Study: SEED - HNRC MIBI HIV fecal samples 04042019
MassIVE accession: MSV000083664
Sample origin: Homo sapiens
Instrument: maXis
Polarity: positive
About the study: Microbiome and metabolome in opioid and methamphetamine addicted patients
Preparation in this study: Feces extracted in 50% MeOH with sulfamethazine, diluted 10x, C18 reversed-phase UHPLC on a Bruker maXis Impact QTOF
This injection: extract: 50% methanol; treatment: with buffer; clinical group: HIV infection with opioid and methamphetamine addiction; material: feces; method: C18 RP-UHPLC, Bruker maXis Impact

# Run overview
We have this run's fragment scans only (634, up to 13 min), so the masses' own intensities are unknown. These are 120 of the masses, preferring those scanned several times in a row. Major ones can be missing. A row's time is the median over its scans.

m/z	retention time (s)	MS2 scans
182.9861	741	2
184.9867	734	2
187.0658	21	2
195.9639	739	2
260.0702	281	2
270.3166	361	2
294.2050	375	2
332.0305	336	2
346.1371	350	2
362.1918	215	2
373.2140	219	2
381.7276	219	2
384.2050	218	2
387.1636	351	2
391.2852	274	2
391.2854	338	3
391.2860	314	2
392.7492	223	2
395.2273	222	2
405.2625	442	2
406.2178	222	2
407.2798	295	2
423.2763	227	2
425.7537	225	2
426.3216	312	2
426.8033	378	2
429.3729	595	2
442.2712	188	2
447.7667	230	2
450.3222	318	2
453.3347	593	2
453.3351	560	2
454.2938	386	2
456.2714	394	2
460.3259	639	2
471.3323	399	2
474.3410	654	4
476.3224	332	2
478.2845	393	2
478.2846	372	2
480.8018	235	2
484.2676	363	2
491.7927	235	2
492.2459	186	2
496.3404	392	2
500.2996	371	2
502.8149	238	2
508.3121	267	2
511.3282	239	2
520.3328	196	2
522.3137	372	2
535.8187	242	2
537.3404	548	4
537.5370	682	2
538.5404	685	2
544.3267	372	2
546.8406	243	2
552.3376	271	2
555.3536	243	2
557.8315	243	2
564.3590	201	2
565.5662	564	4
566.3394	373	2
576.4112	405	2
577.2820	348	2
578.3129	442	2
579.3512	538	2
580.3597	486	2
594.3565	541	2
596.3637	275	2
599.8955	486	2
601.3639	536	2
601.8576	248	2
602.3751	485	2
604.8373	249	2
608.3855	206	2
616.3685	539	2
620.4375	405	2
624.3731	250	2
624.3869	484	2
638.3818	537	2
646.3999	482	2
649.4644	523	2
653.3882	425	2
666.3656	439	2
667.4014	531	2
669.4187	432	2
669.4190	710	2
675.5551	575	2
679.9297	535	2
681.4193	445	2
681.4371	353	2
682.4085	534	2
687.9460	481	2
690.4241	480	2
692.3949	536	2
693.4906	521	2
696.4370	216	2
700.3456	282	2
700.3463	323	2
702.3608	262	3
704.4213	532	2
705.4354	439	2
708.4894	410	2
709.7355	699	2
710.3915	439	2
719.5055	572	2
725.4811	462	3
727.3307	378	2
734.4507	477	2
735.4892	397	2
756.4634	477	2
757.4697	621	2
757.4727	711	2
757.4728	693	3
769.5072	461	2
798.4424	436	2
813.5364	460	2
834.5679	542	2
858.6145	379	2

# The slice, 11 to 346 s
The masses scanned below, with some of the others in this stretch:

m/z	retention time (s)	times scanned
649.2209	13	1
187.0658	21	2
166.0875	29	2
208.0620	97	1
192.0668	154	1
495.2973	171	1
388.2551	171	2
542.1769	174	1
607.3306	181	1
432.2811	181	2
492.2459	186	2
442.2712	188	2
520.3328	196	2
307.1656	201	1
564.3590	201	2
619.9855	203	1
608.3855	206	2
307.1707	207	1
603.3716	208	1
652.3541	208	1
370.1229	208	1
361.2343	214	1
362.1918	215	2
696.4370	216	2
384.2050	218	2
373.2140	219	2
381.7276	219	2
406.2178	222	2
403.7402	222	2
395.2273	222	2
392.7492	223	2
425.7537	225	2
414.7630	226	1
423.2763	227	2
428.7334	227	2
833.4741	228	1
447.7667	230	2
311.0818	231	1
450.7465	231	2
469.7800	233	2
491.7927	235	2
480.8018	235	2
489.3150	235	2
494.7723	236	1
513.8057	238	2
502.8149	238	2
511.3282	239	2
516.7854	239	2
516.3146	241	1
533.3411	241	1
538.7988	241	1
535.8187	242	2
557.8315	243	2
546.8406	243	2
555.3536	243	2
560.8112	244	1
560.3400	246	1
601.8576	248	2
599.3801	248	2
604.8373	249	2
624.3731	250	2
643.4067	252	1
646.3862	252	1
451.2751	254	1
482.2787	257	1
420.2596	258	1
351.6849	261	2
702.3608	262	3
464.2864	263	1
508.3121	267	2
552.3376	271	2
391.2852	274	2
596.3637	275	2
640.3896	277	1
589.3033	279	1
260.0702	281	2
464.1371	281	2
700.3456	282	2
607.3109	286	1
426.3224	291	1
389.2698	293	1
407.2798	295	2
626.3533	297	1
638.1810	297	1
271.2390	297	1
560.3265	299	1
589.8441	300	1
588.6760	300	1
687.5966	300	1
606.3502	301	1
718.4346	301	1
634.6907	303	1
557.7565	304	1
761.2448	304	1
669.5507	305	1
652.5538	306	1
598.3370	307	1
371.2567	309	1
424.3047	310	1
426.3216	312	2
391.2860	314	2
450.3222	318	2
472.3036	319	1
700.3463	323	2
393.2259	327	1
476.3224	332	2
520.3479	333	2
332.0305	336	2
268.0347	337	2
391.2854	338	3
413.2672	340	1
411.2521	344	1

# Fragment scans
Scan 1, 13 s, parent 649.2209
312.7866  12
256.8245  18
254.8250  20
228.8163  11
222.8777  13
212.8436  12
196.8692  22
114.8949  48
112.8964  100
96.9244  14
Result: Best ion formula, uncertain: C24H41O20+. Much of the strong signal is not assigned to this ion.

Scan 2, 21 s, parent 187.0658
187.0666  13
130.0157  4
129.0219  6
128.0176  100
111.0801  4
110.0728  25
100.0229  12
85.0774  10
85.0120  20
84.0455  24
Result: Best ion formula, uncertain: C6H11N4OS+.
Fragment ions:
- 187.0666: C6H11N4OS+ (precursor)
- 128.0176: C5H6NOS+
- 110.0728: C5H8N3+
- 100.0229: C4H6NS+
- 85.0774: C4H9N2+
- 85.0120: C4H5S+
- 84.0455: C4H6NO+

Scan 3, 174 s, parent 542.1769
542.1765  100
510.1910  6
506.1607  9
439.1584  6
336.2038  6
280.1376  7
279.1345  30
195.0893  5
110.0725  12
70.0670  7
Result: Neutral losses: 2 H2O to 506.1607. Fragments with one fitting formula: 70.0670 C4H8N+. Possible markers: 70.0670 (proline immonium). No formula scored well. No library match.

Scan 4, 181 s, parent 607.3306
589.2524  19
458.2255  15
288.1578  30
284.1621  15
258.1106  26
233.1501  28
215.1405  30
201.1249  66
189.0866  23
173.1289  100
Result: C25H47N6O11+; most likely C25H46N6O11 as [M+H]+. No structure assigned. Class: Carboxylic acids and derivatives.
Fragment ions:
- 288.1578: C12H22N3O5+
- 284.1621: C13H22N3O4+
- 258.1106: C10H16N3O5+
- 215.1405: C10H19N2O3+
- 201.1249: C9H17N2O3+
- 173.1289: C8H17N2O2+

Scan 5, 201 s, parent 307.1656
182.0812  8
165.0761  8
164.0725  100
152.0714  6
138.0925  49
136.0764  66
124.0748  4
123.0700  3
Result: Ion formula C16H23N2O4+; adduct and structure open.
Fragment ions:
- 182.0812: C9H12NO3+
- 164.0725: C9H10NO2+
- 152.0714: C8H10NO2+
- 138.0925: C8H12NO+
- 136.0764: C8H10NO+

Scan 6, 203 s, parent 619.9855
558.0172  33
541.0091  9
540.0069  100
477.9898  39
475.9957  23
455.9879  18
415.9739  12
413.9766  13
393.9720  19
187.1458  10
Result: Likely inorganic or metal-containing ion.

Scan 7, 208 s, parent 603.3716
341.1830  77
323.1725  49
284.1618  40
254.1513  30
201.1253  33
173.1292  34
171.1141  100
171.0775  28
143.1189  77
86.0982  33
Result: C27H51N6O9+; most likely C27H50N6O9 as [M+H]+. No structure assigned. Class: Carboxylic acids and derivatives.
Fragment ions:
- 284.1618: C13H22N3O4+
- 254.1513: C12H20N3O3+
- 201.1253: C9H17N2O3+
- 173.1292: C8H17N2O2+
- 171.1141: C8H15N2O2+
- 171.0775: C7H11N2O3+
- 143.1189: C7H15N2O+
- 86.0982: C5H12N+

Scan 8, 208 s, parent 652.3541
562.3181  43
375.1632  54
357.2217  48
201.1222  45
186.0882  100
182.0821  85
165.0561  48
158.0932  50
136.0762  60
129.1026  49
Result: No formula scored well. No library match.

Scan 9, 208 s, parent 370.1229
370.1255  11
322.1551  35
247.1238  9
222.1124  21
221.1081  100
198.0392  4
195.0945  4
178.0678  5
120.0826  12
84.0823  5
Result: C19H20N3O3S+; most likely C19H19N3O3S as [M+H]+. No structure assigned.
Ranked candidates for C19H19N3O3S [M+H]+:
- O=C(O)CN1CCN(C2=Nc3ccccc3S(=O)c3ccccc32)CC1 (in silico): 0.22
- not listed: 0.78
Fragment ions:
- 370.1255: C19H20N3O3S+ (precursor)
- 322.1551: C19H20N3O2+
- 247.1238: C17H15N2+
- 221.1081: C15H13N2+
- 198.0392: C12H8NS+
- 178.0678: C13H8N+
- 120.0826: C8H10N+
- 84.0823: C5H10N+

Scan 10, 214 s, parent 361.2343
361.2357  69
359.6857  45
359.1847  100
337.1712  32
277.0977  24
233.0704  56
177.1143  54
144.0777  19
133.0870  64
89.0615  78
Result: Fragments with one fitting formula: 89.0615 C4H9O2+. Possible markers: 89.0615 (polyethylene glycol unit). No formula scored well. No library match.

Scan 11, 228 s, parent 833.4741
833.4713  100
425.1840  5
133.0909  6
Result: Best ion formula, uncertain: C36H74NaO19+. A better scan would help confirm this.

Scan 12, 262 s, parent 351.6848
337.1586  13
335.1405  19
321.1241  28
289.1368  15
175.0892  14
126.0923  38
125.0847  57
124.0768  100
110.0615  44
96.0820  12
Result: Fragments with one fitting formula: 96.0820 C6H10N+. No formula scored well. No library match.

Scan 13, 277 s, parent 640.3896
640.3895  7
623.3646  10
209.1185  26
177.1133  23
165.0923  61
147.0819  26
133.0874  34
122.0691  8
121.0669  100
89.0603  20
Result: Likely OCCOCCOCCOCCOCCOCCOCCOCCOCCOCCOCCOCCOc1ccccc1 (C30H54O13, [M+NH4]+). Class: Phenol ethers.
Ranked candidates for C30H54O13 [M+NH4]+:
- OCCOCCOCCOCCOCCOCCOCCOCCOCCOCCOCCOCCOc1ccccc1: 0.73
- not listed: 0.27
Fragment ions:
- 640.3895: C30H58NO13+ (precursor)
- 623.3646: C30H55O13+
- 209.1185: C12H17O3+ (*CCOCCOCCOc1ccccc1)
- 177.1133: C8H17O4+ (*CCOCCOCCOCCO)
- 165.0923: C10H13O2+ (*CCOCCOc1ccccc1)
- 147.0819: C10H11O+
- 121.0669: C8H9O+ (*CCOc1ccccc1)
- 89.0603: C4H9O2+ (*CCOCCO)

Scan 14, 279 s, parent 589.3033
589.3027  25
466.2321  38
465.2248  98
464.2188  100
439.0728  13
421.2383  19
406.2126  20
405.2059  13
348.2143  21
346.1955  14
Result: C33H41N4O6+; most likely C33H40N4O6 as [M+H]+. No structure assigned.
Ranked candidates for C33H40N4O6 [M+H]+:
- CC=C1C(=CC2=NC(=Cc3[nH]c(CC4NC(=O)C(CC)=C4C)c(C)c3CCC(=O)O)C(CCC(=O)O)=C2C)NC(=O)C1C (in silico): 0.13
- not listed: 0.87
Fragment ions:
- 589.3027: C33H41N4O6+ (precursor)
- 464.2188: C26H30N3O5+
- 348.2143: C15H30N3O6+
- 346.1955: C22H24N3O+

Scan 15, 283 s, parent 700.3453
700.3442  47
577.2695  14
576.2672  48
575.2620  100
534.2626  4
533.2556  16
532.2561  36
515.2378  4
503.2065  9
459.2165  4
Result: Candidate ion formulas, none certain: C42H48F2NO6+, score 0.84. If right, neutral C42H47F2NO6, [M+H]+. If C42H48F2NO6+: assigned product ions: 575.2620 C35H37F2O5+, 503.2065 C31H29F2O4+. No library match.

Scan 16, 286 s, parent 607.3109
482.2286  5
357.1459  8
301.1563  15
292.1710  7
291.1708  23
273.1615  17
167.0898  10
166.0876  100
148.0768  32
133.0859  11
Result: C33H43N4O7+; most likely C33H42N4O7 as [M+H]+. No structure assigned. Class: Tetrapyrroles and derivatives.
Fragment ions:
- 482.2286: C26H32N3O6+
- 301.1563: C17H21N2O3+
- 292.1710: C20H22NO+
- 273.1615: C16H21N2O2+
- 166.0876: C9H12NO2+
- 148.0768: C9H10NO+

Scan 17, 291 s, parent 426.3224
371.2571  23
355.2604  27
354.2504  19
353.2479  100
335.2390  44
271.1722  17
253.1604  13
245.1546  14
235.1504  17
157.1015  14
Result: Ion formula C24H44NO5+; adduct and structure open. Much of the strong signal is not assigned to this ion.

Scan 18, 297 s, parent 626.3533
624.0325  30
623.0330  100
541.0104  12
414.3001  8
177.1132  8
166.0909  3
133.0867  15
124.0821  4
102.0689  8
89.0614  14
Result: Best ion formula, uncertain: C32H52NO11+. A better scan would help confirm this. Much of the strong signal is not assigned to this ion.

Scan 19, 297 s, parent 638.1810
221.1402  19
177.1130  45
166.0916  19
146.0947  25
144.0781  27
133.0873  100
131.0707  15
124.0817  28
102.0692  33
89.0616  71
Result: Fragments with one fitting formula: 89.0616 C4H9O2+. Possible markers: 89.0616 (polyethylene glycol unit). No formula scored well. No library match.

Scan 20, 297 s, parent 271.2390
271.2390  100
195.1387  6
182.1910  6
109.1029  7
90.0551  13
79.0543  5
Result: Best ion formula, uncertain: C15H31N2O2+. A better scan would help confirm this.
Fragment ions:
- 271.2390: C15H31N2O2+ (precursor)
- 182.1910: C12H24N+
- 109.1029: C8H13+
- 90.0551: C3H8NO2+
- 79.0543: C6H7+

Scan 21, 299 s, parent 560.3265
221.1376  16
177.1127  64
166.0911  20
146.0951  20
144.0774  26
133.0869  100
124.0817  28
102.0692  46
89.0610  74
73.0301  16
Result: Fragments with one fitting formula: 89.0610 C4H9O2+, 73.0301 C3H5O2+. Possible markers: 89.0610 (polyethylene glycol unit). No formula scored well. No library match.

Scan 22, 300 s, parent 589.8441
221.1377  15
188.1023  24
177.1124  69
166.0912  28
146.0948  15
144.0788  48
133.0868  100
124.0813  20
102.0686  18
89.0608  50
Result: Fragments with one fitting formula: 89.0608 C4H9O2+. Possible markers: 89.0608 (polyethylene glycol unit). No formula scored well. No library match.

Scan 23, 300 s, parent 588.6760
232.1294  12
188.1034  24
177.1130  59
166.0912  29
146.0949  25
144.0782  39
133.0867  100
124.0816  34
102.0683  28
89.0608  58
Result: Fragments with one fitting formula: 89.0608 C4H9O2+. Possible markers: 89.0608 (polyethylene glycol unit). No formula scored well. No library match.

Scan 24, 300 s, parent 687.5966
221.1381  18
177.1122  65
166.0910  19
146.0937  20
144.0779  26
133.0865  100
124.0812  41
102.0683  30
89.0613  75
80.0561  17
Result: Fragments with one fitting formula: 89.0613 C4H9O2+. Possible markers: 89.0613 (polyethylene glycol unit). No formula scored well. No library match.

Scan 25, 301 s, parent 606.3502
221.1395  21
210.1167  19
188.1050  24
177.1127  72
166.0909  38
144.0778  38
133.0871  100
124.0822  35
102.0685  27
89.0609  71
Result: Best ion formula, uncertain: C29H52NO12+.
Fragment ions:
- 221.1395: C10H21O5+
- 177.1127: C8H17O4+
- 89.0609: C4H9O2+

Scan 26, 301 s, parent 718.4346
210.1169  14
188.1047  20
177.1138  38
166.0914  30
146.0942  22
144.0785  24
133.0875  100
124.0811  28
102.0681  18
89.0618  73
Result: Best ion formula, uncertain: C36H64NO13+.
Fragment ions:
- 177.1138: C8H17O4+

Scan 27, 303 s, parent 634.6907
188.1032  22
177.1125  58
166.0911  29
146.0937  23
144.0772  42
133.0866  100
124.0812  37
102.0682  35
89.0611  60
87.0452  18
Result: Fragments with one fitting formula: 89.0611 C4H9O2+, 87.0452 C4H7O2+. Possible markers: 89.0611 (polyethylene glycol unit). No formula scored well. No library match.

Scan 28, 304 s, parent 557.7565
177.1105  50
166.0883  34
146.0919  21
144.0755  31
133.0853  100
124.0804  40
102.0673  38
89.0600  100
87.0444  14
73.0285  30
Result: Fragments with one fitting formula: 89.0600 C4H9O2+, 87.0444 C4H7O2+, 73.0285 C3H5O2+. Possible markers: 89.0600 (polyethylene glycol unit). No formula scored well. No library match.

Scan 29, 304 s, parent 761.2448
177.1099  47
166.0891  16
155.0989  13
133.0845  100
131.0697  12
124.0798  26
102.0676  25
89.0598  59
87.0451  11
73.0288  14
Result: Fragments with one fitting formula: 89.0598 C4H9O2+, 87.0451 C4H7O2+, 73.0288 C3H5O2+. Possible markers: 89.0598 (polyethylene glycol unit). No formula scored well. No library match.

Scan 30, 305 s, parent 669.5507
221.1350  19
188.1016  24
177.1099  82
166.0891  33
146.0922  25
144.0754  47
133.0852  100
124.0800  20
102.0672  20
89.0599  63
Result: Fragments with one fitting formula: 146.0922 C5H12N3O2+, 89.0599 C4H9O2+. Possible markers: 89.0599 (polyethylene glycol unit). No formula scored well. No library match.

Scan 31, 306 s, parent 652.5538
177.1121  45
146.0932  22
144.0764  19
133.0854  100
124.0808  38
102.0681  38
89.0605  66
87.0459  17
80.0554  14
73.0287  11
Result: Fragments with one fitting formula: 89.0605 C4H9O2+, 87.0459 C4H7O2+, 73.0287 C3H5O2+. Possible markers: 89.0605 (polyethylene glycol unit). No formula scored well. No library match.

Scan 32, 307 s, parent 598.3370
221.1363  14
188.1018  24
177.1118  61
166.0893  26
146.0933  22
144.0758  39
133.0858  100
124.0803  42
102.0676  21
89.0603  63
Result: Fragments with one fitting formula: 89.0603 C4H9O2+. Possible markers: 89.0603 (polyethylene glycol unit). No formula scored well. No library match.

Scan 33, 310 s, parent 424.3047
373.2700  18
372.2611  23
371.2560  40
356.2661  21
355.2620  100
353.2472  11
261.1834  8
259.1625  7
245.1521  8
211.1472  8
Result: Ion formula C24H42NO5+; adduct and structure open. A better scan would help confirm this.

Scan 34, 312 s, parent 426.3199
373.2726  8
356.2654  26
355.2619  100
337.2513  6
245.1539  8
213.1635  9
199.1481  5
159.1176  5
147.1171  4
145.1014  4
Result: Best ion formula, uncertain: C24H44NO5+. A better scan would help confirm this.

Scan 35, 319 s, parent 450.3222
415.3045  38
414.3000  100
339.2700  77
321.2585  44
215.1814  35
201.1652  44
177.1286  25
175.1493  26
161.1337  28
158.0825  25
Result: Likely Glycoursodeoxycholic acid, CC(CCC(=O)NCC(=O)O)C1CCC2C3C(O)CC4CC(O)CCC4(C)C3CCC12C (C26H43NO5, [M+H]+). Class: Steroids and steroid derivatives.
Ranked candidates for C26H43NO5 [M+H]+:
- Glycoursodeoxycholic acid, CC(CCC(=O)NCC(=O)O)C1CCC2C3C(O)CC4CC(O)CCC4(C)C3CCC12C: 0.83
- glycodeoxycholic acid, CC(CCC(=O)NCC(=O)O)C1CCC2C3CCC4CC(O)CCC4(C)C3CC(O)C12C: 0.03
- not listed: 0.14
Fragment ions:
- 414.3000: C26H40NO3+
- 339.2700: C24H35O+
- 321.2585: C24H33+
- 215.1814: C16H23+
- 201.1652: C15H21+
- 177.1286: C12H17O+
- 175.1493: C13H19+
- 161.1337: C12H17+
- 158.0825: C7H12NO3+ (*C(C)CCC(=O)NCC(=O)O)

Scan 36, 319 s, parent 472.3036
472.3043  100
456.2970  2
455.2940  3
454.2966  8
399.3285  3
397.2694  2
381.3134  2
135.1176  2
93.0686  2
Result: Comes out with scan 35, and together they fit one molecule, C26H43NO5, as [M+H]+ there and [M+Na]+ here. The ion is then C26H43NNaO5+.
Ranked candidates for C26H43NO5 [M+Na]+:
- glycodeoxycholic acid, CC(CCC(=O)NCC(=O)O)C1CCC2C3CCC4CC(O)CCC4(C)C3CC(O)C12C: 0.29
- Glycoursodeoxycholic acid, CC(CCC(=O)NCC(=O)O)C1CCC2C3C(O)CC4CC(O)CCC4(C)C3CCC12C: 0.03
- not listed: 0.68
Fragment ions:
- 472.3043: C26H43NNaO5+ (precursor)
- 454.2966: C26H41NNaO4+
- 381.3134: C25H42NaO+
- 135.1176: C10H15+

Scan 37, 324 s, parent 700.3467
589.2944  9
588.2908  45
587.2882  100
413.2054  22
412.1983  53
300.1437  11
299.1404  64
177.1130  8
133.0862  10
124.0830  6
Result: No formula scored well. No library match.

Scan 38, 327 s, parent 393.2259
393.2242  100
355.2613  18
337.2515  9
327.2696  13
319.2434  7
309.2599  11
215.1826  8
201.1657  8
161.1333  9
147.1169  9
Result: No formula scored well. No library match.

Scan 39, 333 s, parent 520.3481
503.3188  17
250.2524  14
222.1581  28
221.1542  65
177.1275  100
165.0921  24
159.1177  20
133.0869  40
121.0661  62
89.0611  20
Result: C26H50NO9+; most likely C26H46O9 as [M+NH4]+. No structure assigned.
Ranked candidates for C26H46O9 [M+NH4]+:
- CC(C)(C)c1ccc(OCCOCCOCCOCCOCCOCCOCCOCCO)cc1 (in silico): 0.13
- not listed: 0.87
Fragment ions:
- 221.1542: C14H21O2+
- 177.1275: C12H17O+
- 165.0921: C10H13O2+
- 159.1177: C12H15+
- 121.0661: C8H9O+
- 89.0611: C4H9O2+

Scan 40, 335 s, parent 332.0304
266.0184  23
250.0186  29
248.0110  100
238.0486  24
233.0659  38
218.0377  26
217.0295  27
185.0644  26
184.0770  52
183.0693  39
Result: Candidate ion formulas, none certain: C12H15ClN3O2S2+, score 0.10. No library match. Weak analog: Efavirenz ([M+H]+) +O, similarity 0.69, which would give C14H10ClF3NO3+.

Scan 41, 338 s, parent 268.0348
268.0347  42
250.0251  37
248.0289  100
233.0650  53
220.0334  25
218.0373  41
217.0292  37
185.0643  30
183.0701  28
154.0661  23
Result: Best ion formula, uncertain: C13H9ClF2NO+.
Fragment ions:
- 268.0347: C13H9ClF2NO+ (precursor)
- 250.0251: C13H7ClF2N+
- 248.0289: C13H8ClFNO+
- 218.0373: C12H9ClNO+

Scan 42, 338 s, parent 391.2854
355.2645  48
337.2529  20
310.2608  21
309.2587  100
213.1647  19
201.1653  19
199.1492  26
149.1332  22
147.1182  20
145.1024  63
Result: Level 2: 12-Ketolithocholic acid | C24H38O4 | [M+H]+ | CC(CCC(=O)O)C1CCC2C3CCC4CC(O)CCC4(C)C3CC(=O)C12C.
Fragment ions:
- 355.2645: C24H35O2+
- 337.2529: C24H33O+
- 309.2587: C23H33+
- 213.1647: C16H21+
- 201.1653: C15H21+
- 199.1492: C15H19+
- 149.1332: C11H17+
- 147.1182: C11H15+
- 145.1024: C11H13+

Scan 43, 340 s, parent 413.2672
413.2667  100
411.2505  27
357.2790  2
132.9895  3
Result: Comes out with scan 42, and the two masses fit one molecule, C24H38O4, as [M+H]+ there and [M+Na]+ here. The ion is then C24H38NaO4+.

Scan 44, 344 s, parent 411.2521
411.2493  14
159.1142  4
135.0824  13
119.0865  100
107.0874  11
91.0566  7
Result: Best ion formula, uncertain: C24H36NaO4+. A better scan would help confirm this.
Fragment ions:
- 411.2493: C24H36NaO4+ (precursor)
- 135.0824: C9H11O+
- 119.0865: C9H11+
- 107.0874: C8H11+

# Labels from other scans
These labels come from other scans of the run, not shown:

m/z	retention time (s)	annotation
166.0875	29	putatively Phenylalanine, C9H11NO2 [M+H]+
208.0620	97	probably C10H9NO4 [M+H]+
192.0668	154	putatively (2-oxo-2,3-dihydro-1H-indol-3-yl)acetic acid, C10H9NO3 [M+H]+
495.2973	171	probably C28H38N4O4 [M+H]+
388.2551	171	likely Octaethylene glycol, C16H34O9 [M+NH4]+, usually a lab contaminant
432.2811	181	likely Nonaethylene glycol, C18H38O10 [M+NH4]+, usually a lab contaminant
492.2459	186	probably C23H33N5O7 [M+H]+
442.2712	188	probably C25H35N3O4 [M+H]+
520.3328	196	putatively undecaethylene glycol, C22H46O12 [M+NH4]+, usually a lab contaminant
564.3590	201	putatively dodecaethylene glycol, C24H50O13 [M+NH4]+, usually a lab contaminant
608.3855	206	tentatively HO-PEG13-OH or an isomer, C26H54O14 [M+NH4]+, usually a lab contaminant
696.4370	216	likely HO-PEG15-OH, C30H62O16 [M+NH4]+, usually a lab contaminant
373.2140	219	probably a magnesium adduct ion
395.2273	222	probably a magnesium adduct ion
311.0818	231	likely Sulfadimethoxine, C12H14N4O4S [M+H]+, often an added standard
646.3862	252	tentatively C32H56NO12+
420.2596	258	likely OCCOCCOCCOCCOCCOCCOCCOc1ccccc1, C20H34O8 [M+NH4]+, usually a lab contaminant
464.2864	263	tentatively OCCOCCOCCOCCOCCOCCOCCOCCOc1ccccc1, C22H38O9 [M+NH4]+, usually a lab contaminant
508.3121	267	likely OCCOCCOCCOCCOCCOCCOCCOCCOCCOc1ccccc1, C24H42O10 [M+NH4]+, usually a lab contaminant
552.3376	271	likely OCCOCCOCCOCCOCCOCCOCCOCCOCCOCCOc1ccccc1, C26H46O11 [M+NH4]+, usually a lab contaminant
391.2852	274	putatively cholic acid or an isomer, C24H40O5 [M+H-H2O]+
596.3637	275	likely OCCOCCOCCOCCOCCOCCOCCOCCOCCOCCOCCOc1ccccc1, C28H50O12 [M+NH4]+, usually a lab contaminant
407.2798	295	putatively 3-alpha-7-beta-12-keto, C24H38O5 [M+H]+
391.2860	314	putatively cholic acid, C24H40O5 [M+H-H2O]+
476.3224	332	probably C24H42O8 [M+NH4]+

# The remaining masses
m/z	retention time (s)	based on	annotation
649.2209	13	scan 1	tentatively C24H41O20+ (the spectrum may be mixed)
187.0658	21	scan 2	tentatively C6H11N4OS+
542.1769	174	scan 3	unlabelled
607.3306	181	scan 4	probably C25H46N6O11 [M+H]+
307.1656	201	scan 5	C16H23N2O4+
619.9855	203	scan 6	probably an inorganic or metal-containing ion
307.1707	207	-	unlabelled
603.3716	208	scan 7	probably C27H50N6O9 [M+H]+
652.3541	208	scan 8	unlabelled
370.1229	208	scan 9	probably C19H19N3O3S [M+H]+
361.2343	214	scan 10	unlabelled
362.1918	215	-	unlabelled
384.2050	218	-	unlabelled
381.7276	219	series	likely an ethoxylated polymer, in a series 44.026 Da apart in neutral mass
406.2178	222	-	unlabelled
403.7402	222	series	likely an ethoxylated polymer, in a series 44.026 Da apart in neutral mass
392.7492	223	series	likely an ethoxylated polymer, in a series 44.026 Da apart in neutral mass
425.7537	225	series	likely an ethoxylated polymer, in a series 44.026 Da apart in neutral mass
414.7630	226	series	likely an ethoxylated polymer, in a series 44.026 Da apart in neutral mass
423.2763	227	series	likely an ethoxylated polymer, in a series 44.026 Da apart in neutral mass
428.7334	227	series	likely an ethoxylated polymer, in a series 44.026 Da apart in neutral mass
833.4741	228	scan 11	tentatively C36H74NaO19+
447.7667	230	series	likely an ethoxylated polymer, in a series 44.026 Da apart in neutral mass
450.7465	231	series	likely an ethoxylated polymer, in a series 44.026 Da apart in neutral mass
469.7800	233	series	likely an ethoxylated polymer, in a series 44.026 Da apart in neutral mass
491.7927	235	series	likely an ethoxylated polymer, in a series 44.026 Da apart in neutral mass
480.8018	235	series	likely an ethoxylated polymer, in a series 44.026 Da apart in neutral mass
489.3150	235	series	likely an ethoxylated polymer, in a series 44.026 Da apart in neutral mass
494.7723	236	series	likely an ethoxylated polymer, in a series 44.026 Da apart in neutral mass
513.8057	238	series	likely an ethoxylated polymer, in a series 44.026 Da apart in neutral mass
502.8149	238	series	likely an ethoxylated polymer, in a series 44.026 Da apart in neutral mass
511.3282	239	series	likely an ethoxylated polymer, in a series 44.026 Da apart in neutral mass
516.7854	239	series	likely an ethoxylated polymer, in a series 44.026 Da apart in neutral mass
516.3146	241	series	likely an ethoxylated polymer, in a series 44.026 Da apart in neutral mass
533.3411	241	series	likely an ethoxylated polymer, in a series 44.026 Da apart in neutral mass
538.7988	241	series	likely an ethoxylated polymer, in a series 44.026 Da apart in neutral mass
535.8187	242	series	likely an ethoxylated polymer, in a series 44.026 Da apart in neutral mass
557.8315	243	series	likely an ethoxylated polymer, in a series 44.026 Da apart in neutral mass
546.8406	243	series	likely an ethoxylated polymer, in a series 44.026 Da apart in neutral mass
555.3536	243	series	likely an ethoxylated polymer, in a series 44.026 Da apart in neutral mass
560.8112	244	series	likely an ethoxylated polymer, in a series 44.026 Da apart in neutral mass
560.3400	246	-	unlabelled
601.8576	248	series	likely an ethoxylated polymer, in a series 44.026 Da apart in neutral mass
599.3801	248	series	likely an ethoxylated polymer, in a series 44.026 Da apart in neutral mass
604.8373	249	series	likely an ethoxylated polymer, in a series 44.026 Da apart in neutral mass
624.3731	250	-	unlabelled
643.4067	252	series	likely an ethoxylated polymer, in a series 44.026 Da apart in neutral mass
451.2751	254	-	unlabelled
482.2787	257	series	likely an ethoxylated polymer, in a series 44.026 Da apart in neutral mass
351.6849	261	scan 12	unlabelled
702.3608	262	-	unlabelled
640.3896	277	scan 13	likely OCCOCCOCCOCCOCCOCCOCCOCCOCCOCCOCCOCCOc1ccccc1, C30H54O13 [M+NH4]+, usually a lab contaminant
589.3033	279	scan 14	probably C33H40N4O6 [M+H]+
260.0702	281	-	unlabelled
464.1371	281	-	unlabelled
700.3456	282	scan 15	unlabelled
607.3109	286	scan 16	probably C33H42N4O7 [M+H]+
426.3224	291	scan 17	probably C24H44NO5+ (the spectrum may be mixed)
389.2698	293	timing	probably [M+H-H2O]+ of the molecule that gives 407.2798 (putatively 3-alpha-7-beta-12-keto)
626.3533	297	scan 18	tentatively C32H52NO11+ (the spectrum may be mixed)
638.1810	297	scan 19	unlabelled
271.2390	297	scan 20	tentatively C15H31N2O2+
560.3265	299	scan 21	unlabelled
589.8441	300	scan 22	unlabelled
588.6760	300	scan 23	unlabelled
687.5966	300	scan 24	unlabelled
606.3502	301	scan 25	tentatively C29H52NO12+
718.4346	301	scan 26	tentatively C36H64NO13+
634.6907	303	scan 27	unlabelled
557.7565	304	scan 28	unlabelled
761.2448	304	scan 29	unlabelled
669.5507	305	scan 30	unlabelled
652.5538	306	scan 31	unlabelled
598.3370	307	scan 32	unlabelled
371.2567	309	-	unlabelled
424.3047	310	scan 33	probably C24H42NO5+
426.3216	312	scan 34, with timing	probably [M+NH4]+ of the molecule that gives 391.2860 (putatively cholic acid)
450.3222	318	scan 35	likely Glycoursodeoxycholic acid, C26H43NO5 [M+H]+
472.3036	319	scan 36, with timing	probably [M+Na]+ of the molecule that gives 450.3222 (likely Glycoursodeoxycholic acid)
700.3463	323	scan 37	unlabelled
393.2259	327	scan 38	unlabelled
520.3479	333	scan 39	probably C26H46O9 [M+NH4]+
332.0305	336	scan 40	unlabelled
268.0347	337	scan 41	tentatively C13H9ClF2NO+
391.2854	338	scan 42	putatively 12-Ketolithocholic acid, C24H38O4 [M+H]+
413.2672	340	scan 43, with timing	probably [M+Na]+ of the molecule that gives 391.2854 (putatively 12-Ketolithocholic acid)
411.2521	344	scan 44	tentatively C24H36NaO4+

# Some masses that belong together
- At 295 s, 2 masses probably come from one molecule, putatively 3-alpha-7-beta-12-keto (C24H38O5): 407.2798 [M+H]+ and 389.2698 [M+H-H2O]+.
- At 314 s, 2 masses probably come from one molecule, putatively cholic acid (C24H40O5): 391.2860 [M+H-H2O]+ and 426.3216 [M+NH4]+.
- At 318 s, 2 masses probably come from one molecule, likely Glycoursodeoxycholic acid (C26H43NO5): 450.3222 [M+H]+ and 472.3036 [M+Na]+.
- At 338 s, 2 masses probably come from one molecule, putatively 12-Ketolithocholic acid (C24H38O4): 391.2854 [M+H]+ and 413.2672 [M+Na]+.